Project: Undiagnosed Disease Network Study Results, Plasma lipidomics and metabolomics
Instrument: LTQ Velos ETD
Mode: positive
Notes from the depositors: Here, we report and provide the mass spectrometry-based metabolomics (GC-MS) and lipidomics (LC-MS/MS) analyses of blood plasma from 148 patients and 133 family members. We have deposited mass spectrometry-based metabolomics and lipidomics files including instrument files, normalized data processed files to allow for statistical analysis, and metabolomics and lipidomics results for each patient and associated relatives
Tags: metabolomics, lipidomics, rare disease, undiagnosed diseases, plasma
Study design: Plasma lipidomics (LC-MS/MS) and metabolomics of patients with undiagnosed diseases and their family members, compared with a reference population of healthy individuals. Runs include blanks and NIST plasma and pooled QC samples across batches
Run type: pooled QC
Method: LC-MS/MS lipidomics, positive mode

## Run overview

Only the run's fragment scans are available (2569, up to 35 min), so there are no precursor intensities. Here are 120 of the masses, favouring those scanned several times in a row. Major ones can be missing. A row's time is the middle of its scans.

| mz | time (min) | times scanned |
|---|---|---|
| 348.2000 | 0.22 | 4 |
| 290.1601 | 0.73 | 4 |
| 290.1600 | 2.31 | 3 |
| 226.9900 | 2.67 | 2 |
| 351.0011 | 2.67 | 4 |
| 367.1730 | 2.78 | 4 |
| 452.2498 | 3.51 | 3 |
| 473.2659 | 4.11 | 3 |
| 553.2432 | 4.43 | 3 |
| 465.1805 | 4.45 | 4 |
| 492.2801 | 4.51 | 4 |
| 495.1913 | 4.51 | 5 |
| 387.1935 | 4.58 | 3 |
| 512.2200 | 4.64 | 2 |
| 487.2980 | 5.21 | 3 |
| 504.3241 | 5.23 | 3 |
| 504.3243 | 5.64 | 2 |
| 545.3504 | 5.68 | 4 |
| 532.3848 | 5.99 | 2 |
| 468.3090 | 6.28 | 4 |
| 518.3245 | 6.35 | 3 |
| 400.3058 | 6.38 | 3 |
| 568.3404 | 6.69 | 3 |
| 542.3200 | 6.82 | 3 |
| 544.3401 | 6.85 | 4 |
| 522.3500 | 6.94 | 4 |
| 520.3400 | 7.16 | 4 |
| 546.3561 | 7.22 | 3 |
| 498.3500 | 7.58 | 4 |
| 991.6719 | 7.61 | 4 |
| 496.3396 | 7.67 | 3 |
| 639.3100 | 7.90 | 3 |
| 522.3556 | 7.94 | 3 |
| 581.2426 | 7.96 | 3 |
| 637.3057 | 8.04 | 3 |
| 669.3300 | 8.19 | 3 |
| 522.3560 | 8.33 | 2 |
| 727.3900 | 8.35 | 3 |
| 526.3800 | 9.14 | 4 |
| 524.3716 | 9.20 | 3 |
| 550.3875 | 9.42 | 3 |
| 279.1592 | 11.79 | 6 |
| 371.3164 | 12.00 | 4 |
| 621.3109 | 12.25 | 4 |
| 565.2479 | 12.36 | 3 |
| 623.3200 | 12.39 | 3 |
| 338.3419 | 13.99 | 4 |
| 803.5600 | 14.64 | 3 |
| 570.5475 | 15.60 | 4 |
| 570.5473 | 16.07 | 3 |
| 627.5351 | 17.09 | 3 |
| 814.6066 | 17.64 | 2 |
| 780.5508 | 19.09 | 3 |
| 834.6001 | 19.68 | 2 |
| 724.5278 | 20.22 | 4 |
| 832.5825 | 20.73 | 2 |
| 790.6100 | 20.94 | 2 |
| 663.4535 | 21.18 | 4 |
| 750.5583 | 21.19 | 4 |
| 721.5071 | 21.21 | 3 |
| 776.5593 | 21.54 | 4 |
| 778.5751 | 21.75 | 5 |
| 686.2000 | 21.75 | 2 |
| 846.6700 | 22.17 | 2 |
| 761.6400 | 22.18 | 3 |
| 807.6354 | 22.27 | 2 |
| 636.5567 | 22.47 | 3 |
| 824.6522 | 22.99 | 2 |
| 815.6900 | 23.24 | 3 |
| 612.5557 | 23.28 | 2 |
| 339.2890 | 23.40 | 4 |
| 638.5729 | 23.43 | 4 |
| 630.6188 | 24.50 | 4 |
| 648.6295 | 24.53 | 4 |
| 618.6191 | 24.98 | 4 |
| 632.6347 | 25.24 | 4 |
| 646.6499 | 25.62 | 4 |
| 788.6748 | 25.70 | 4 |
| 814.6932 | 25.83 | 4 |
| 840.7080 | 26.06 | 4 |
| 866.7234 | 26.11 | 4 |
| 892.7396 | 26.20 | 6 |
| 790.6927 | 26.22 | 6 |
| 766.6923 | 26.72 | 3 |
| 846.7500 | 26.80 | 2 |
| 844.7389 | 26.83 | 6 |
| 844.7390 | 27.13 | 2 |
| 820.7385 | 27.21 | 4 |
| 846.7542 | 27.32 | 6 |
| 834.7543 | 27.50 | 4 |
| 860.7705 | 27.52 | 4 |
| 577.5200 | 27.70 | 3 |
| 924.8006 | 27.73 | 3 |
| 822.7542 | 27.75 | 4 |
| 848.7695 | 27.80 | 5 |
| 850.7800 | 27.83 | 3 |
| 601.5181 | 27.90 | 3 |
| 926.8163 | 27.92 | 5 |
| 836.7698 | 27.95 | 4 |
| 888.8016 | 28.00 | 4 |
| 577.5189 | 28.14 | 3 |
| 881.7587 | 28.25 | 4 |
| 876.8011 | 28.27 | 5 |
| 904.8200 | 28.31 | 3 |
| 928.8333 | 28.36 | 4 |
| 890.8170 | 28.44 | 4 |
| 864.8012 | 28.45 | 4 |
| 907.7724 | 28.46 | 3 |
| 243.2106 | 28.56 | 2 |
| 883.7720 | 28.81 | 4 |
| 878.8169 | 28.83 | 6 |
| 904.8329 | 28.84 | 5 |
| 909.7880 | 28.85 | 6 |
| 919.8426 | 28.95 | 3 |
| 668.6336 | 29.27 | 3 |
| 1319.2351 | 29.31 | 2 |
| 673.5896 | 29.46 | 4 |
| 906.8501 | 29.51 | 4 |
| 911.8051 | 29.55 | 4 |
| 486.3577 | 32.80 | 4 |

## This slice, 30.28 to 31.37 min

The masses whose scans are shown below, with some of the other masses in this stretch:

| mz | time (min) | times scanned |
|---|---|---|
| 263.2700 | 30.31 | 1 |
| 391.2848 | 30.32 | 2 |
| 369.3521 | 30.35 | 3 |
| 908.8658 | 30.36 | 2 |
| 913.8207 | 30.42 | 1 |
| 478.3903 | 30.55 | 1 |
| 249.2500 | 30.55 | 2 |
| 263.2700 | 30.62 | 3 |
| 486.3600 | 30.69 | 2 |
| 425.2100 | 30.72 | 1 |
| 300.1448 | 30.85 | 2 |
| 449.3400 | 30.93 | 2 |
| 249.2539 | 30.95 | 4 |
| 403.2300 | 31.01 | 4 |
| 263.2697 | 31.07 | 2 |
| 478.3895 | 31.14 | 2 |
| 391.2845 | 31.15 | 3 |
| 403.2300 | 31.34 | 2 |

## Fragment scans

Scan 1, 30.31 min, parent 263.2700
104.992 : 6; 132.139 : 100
Best ion formula, uncertain: C14H35N2O2+.
Peak formulas, by exact mass:
  132.139 C7H18NO+

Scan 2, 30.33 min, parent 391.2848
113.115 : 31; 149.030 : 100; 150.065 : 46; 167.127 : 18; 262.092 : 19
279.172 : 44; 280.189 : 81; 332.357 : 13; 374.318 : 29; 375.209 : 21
Composition C24H39O4+; not identified further. A better scan would help confirm this. Much of the strong signal is not assigned to this ion.

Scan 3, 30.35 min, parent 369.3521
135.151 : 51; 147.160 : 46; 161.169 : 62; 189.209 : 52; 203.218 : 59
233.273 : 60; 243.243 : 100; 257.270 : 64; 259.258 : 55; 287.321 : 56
Composition C27H45+; not identified further. A better scan would help confirm this. Much of the strong signal is not assigned to this ion.

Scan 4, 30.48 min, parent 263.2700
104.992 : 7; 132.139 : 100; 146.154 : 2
Best ion formula, uncertain: C14H35N2O2+.
Peak formulas, by exact mass:
  132.139 C7H18NO+

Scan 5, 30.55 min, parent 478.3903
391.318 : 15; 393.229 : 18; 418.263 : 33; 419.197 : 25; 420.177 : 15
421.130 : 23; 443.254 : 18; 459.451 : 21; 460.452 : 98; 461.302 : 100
Best ion formula, uncertain: C29H52NO4+. A better scan would help confirm this.

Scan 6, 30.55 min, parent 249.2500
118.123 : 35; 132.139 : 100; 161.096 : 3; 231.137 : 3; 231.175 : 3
Not annotated.

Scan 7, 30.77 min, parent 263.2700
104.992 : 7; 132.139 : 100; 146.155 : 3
Best ion formula, uncertain: C14H35N2O2+.
Peak formulas, by exact mass:
  132.139 C7H18NO+

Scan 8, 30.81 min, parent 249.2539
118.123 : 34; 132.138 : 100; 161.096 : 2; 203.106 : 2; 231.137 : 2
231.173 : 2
Fragments with one fitting formula: 132.138 C7H18NO+, 118.123 C6H16NO+.

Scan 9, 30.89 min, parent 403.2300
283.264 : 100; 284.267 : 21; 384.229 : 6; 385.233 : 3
Ranked ion formulas (unconfirmed): C24H35O3S+, score 0.36.

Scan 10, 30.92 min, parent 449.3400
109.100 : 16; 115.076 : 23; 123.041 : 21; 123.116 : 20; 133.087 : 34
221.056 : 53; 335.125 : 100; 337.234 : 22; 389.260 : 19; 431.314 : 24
Best ion formula, uncertain: C26H45N2O4+. A better scan would help confirm this.

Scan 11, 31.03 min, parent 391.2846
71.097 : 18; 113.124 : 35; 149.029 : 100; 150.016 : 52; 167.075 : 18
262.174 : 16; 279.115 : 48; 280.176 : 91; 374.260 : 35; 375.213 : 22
Composition C24H39O4+; not identified further. A better scan would help confirm this. Much of the strong signal is not assigned to this ion.

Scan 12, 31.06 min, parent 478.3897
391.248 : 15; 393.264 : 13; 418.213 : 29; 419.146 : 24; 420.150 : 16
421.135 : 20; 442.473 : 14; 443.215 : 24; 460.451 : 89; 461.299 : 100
Best ion formula, uncertain: C29H52NO4+. A better scan would help confirm this.

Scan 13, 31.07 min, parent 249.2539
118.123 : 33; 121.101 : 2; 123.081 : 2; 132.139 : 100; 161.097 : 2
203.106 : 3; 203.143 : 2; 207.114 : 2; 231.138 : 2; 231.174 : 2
Fragments with one fitting formula: 132.139 C7H18NO+, 118.123 C6H16NO+.

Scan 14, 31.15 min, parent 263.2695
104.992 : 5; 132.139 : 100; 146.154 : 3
Best ion formula, uncertain: C14H35N2O2+.
Peak formulas, by exact mass:
  132.139 C7H18NO+

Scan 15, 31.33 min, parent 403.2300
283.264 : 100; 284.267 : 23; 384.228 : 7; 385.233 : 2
Ranked ion formulas (unconfirmed): C24H35O3S+, score 0.34.

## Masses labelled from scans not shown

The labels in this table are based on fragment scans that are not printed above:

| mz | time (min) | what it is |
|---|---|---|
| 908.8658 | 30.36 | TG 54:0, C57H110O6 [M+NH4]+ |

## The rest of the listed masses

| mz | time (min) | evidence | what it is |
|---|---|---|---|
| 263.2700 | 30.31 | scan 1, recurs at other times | tentatively C14H35N2O2+ (perhaps background, or a peak's tail) |
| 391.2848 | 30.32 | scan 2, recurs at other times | probably C24H39O4+ (the spectrum may be mixed) (perhaps background, or a peak's tail) |
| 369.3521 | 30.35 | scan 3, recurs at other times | probably C27H45+ (the spectrum may be mixed) (perhaps background, or a peak's tail) |
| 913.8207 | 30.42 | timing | probably [M+Na]+ of the molecule that gives 908.8658 (TG 54:0) |
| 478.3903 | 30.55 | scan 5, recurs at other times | tentatively C29H52NO4+ (perhaps background, or a peak's tail) |
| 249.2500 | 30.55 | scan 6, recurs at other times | no label (perhaps background, or a peak's tail) |
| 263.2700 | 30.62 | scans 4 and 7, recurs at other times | tentatively C14H35N2O2+ (perhaps background, or a peak's tail) |
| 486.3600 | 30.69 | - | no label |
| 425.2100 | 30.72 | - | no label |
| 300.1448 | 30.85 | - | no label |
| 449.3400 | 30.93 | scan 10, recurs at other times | tentatively C26H45N2O4+ (perhaps background, or a peak's tail) |
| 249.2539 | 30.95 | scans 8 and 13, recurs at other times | no label (perhaps background, or a peak's tail) |
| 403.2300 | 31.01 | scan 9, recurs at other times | no label (perhaps background, or a peak's tail) |
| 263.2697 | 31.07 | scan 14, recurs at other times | tentatively C14H35N2O2+ (perhaps background, or a peak's tail) |
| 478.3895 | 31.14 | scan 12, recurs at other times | tentatively C29H52NO4+ (perhaps background, or a peak's tail) |
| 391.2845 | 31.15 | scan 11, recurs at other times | probably C24H39O4+ (the spectrum may be mixed) (perhaps background, or a peak's tail) |
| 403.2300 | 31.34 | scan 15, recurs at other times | no label (perhaps background, or a peak's tail) |

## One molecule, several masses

- At 30.36 min, 2 masses probably come from one molecule, TG 54:0 (C57H110O6): 908.8658 [M+NH4]+ and 913.8207 [M+Na]+.